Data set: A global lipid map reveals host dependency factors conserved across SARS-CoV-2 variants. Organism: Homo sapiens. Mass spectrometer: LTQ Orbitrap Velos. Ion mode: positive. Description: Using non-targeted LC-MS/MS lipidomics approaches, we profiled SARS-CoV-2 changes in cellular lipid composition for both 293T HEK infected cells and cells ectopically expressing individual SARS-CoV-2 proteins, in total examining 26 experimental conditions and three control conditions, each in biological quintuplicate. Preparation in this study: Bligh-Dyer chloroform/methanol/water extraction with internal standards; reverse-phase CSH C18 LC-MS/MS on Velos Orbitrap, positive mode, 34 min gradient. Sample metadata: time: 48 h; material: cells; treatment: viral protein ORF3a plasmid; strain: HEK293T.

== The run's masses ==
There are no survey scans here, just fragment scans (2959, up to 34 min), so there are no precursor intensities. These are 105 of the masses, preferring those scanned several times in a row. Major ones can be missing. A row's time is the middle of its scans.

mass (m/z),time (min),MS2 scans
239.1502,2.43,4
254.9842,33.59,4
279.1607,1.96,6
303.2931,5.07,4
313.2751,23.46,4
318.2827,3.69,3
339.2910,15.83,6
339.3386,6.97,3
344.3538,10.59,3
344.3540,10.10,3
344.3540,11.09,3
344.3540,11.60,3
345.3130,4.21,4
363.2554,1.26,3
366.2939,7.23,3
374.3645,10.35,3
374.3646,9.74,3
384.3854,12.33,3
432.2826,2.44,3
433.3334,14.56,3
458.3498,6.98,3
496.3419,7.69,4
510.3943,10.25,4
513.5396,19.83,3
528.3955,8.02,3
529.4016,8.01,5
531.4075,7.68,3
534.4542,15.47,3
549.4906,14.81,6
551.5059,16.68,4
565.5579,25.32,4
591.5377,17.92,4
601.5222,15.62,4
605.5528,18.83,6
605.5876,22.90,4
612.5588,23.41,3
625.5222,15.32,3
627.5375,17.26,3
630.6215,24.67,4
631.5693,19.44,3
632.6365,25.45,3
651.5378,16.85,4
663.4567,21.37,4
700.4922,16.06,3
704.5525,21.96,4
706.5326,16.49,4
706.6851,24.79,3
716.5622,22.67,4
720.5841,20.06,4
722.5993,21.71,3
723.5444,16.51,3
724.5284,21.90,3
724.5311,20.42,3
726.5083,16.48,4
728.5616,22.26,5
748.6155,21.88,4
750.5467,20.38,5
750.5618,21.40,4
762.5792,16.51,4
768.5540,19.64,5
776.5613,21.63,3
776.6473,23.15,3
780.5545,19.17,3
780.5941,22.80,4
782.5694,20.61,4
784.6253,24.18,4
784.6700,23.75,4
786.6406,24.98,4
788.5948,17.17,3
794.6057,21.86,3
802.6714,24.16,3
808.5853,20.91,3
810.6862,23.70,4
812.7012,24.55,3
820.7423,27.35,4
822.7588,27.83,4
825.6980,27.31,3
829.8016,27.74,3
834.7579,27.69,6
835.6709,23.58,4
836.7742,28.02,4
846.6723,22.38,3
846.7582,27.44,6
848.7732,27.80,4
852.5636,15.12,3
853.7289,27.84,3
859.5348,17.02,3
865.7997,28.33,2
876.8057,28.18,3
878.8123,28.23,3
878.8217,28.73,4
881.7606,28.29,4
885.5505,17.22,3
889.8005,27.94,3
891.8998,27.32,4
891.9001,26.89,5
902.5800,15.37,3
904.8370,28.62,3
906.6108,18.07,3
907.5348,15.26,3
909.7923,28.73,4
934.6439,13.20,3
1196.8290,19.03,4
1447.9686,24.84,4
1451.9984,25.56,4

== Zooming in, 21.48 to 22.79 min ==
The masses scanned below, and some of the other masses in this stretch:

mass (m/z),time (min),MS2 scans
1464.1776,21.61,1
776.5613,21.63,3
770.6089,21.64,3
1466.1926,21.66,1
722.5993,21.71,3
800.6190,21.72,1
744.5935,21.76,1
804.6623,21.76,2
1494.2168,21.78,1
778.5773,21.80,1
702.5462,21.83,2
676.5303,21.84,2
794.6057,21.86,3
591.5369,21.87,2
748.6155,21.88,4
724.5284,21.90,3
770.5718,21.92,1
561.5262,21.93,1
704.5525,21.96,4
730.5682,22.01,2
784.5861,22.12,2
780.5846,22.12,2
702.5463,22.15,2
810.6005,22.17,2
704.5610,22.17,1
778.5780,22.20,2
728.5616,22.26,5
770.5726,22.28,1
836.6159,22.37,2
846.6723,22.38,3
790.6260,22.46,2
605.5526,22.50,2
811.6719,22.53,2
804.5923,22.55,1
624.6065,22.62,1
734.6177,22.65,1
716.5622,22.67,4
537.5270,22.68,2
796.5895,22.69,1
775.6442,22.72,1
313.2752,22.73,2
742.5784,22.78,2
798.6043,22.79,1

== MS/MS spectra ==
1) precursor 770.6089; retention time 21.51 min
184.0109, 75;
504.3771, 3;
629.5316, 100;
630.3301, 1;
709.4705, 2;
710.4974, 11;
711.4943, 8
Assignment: Ion formula probably C44H85NO7P+. This scan alone may not settle the call.
Annotated peaks:
  629.5316 C37H74O5P+ loss of C7H11NO2

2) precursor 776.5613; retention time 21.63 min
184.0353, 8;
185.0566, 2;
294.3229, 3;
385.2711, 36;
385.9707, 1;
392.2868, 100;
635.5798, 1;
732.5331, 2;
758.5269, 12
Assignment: Ion formula probably C45H79NO7P+. This scan alone may not settle the call.
Annotated peaks:
  758.5269 C45H75O7P+•

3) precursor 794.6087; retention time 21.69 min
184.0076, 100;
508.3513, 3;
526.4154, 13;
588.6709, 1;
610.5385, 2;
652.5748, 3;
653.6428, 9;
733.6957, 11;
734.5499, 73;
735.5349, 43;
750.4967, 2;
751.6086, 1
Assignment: Tentatively the lipid PC O-36:2 (C44H86NO7P, [M+Na]+). This scan alone may not settle the call.
Annotated peaks:
  734.5499 C41H78NNaO6P+ loss of C3H8O
  735.5349 C41H77NaO7P+ loss of C3H9N

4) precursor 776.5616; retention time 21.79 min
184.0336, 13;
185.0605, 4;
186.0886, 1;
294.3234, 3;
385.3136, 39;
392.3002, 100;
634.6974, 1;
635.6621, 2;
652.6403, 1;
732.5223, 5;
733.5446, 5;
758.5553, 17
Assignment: Ion formula probably C45H79NO7P+. This scan alone may not settle the call.

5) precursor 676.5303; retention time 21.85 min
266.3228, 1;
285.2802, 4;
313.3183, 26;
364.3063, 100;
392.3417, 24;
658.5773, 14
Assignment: The ion is C37H75NO7P+. This scan alone may not settle the call.

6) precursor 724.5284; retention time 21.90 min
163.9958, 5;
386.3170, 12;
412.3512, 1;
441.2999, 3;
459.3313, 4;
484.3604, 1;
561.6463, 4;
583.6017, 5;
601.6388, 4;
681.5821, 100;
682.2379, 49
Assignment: The ion is C39H76NNaO7P+. This scan alone may not settle the call. Much of the strong signal is not assigned to this ion.

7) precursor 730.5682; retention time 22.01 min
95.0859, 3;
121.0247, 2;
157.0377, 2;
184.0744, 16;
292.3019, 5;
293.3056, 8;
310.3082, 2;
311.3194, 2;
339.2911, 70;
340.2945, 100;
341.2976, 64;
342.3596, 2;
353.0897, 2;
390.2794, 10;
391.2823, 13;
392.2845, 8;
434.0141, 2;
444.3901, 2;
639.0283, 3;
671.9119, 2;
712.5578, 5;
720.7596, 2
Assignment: Ion formula probably C41H79NO7P+. What was isolated is the M+2 isotope of that ion.

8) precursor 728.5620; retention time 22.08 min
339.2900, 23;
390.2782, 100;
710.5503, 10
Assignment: Probably PE O-36:3, C41H78NO7P, as [M+H]+.
Annotated peaks:
  339.2900 C21H39O3+
  390.2782 C20H41NO4P+
  710.5503 C41H77NO6P+ loss of H2O

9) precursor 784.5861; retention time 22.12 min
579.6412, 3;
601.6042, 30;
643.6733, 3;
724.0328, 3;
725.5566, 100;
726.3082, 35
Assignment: Ion formula probably C42H84NNaO8P+. This scan alone may not settle the call. Much of the strong signal is not assigned to this ion.

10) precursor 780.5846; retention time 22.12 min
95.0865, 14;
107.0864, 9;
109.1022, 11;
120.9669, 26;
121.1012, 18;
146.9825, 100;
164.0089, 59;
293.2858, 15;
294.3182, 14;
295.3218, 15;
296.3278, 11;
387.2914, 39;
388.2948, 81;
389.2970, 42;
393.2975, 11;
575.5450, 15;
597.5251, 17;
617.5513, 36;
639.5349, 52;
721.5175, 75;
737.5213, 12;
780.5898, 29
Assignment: Low-mass fragments fit 109.1022 C8H13+, 107.0864 C8H11+, 95.0865 C7H11+. No confident formula. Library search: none.

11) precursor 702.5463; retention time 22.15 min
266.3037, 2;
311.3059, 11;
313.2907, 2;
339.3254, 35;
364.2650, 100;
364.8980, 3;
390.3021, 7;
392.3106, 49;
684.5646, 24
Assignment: Ion C39H77NO7P+, likely [M+H]+ of C39H76NO7P; structure open.

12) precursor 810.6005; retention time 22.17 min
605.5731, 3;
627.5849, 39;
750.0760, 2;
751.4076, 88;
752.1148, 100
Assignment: The ion is C44H86NNaO8P+. This scan alone may not settle the call. Much of the strong signal is not assigned to this ion.

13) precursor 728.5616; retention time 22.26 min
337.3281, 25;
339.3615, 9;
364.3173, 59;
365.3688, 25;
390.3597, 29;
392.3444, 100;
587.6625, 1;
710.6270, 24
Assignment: Ion formula probably C41H79NO7P+. This scan alone may not settle the call.

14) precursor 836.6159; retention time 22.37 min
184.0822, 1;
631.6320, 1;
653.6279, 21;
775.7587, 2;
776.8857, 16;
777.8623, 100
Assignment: Ion formula probably C46H88NNaO8P+. This scan alone may not settle the call. Much of the strong signal is not assigned to this ion.

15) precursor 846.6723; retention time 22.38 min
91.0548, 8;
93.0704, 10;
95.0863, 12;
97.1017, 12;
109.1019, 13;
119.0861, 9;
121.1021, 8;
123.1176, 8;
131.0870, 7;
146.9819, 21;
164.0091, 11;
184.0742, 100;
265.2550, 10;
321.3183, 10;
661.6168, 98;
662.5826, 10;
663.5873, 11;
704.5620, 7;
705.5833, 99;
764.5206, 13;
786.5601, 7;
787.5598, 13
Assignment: Low-mass fragments fit 123.1176 C9H15+, 121.1021 C9H13+, 119.0861 C9H11+, 109.1019 C8H13+, 97.1017 C7H13+, 95.0863 C7H11+, 93.0704 C7H9+, 91.0548 C7H7+. No confident formula. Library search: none.

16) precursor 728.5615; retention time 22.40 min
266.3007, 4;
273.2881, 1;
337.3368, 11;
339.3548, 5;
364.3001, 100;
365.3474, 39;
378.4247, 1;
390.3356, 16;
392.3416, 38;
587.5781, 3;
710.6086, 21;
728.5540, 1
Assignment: Ion formula probably C41H79NO7P+. This scan alone may not settle the call.

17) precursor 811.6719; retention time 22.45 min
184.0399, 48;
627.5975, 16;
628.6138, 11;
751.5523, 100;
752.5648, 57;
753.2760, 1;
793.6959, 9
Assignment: Ion formula probably C47H92N2O6P+. This scan alone may not settle the call. Much of the strong signal is not assigned to this ion.

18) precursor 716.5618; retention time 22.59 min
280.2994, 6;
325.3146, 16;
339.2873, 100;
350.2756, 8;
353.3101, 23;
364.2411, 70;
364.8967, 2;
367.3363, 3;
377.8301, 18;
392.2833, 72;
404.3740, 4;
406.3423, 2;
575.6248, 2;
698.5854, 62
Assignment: Ion formula probably C40H79NO7P+.

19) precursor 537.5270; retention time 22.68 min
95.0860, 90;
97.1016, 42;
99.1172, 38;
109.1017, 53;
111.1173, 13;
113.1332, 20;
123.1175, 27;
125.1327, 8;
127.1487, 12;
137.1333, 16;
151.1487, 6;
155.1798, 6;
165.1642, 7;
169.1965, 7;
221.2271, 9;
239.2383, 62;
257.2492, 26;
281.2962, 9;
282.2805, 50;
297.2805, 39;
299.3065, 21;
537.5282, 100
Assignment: Tentative formulas, best first: C35H69O3+ 0.77. The first would be C35H68O3 as [M+H]+. If C35H69O3+: fragment formulas: 297.2805 C19H37O2+, 257.2492 C16H33O2+, 239.2383 C16H31O+, 221.2271 C16H29+, 169.1965 C12H25+, 165.1642 C12H21+, 155.1798 C11H23+, 151.1487 C11H19+, 137.1333 C10H17+, 127.1487 C9H19+, 125.1327 C9H17+, 123.1175 C9H15+, 113.1332 C8H17+, 111.1173 C8H15+, 109.1017 C8H13+, 99.1172 C7H15+, 97.1016 C7H13+, 95.0860 C7H11+. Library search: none.

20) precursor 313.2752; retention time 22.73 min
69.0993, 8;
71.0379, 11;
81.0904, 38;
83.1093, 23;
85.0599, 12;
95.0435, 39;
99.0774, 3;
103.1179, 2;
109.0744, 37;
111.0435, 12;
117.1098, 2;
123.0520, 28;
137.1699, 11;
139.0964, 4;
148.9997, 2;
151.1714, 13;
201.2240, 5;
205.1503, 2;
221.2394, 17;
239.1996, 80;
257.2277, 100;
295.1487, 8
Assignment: Ion formula probably C19H37O3+.

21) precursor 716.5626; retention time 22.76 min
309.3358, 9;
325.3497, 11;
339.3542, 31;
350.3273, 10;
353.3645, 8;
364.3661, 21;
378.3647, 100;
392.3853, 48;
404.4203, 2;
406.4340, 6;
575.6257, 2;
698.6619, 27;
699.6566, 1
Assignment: Ion formula probably C40H79NO7P+. This scan alone may not settle the call. Much of the strong signal is not assigned to this ion.

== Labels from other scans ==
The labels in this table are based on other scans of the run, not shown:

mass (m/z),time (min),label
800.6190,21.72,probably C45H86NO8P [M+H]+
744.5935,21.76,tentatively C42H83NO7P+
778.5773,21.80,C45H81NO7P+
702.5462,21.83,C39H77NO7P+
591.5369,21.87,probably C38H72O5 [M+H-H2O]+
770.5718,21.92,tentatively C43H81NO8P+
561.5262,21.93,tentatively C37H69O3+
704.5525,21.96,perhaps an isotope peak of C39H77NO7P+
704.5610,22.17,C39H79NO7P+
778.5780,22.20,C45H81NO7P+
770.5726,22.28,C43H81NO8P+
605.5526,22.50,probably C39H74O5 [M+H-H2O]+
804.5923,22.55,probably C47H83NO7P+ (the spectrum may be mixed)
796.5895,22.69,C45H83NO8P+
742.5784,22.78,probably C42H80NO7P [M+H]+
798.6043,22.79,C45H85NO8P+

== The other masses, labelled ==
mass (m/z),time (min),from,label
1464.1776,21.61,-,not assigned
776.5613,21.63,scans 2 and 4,tentatively C45H79NO7P+
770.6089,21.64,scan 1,tentatively C44H85NO7P+
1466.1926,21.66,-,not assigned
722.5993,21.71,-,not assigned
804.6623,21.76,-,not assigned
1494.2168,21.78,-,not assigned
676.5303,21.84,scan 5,probably C37H75NO7P+
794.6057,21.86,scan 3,"tentatively PC O-36:2, C44H86NO7P [M+Na]+"
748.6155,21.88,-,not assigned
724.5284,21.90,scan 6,probably C39H76NNaO7P+ (the spectrum may be mixed)
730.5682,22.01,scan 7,perhaps an isotope peak of C41H79NO7P+
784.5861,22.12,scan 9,tentatively C42H84NNaO8P+ (the spectrum may be mixed)
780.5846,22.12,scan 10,not assigned
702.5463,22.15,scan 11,probably C39H76NO7P [M+H]+
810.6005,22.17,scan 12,probably C44H86NNaO8P+ (the spectrum may be mixed)
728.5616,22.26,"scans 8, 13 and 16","likely PE O-36:3, C41H78NO7P [M+H]+"
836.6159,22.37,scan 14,tentatively C46H88NNaO8P+ (the spectrum may be mixed)
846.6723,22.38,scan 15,not assigned
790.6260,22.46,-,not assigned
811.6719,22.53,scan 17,tentatively C47H92N2O6P+ (the spectrum may be mixed)
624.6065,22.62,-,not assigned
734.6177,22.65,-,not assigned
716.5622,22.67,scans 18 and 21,tentatively C40H79NO7P+
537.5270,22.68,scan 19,not assigned
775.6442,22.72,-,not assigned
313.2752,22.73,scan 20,tentatively C19H37O3+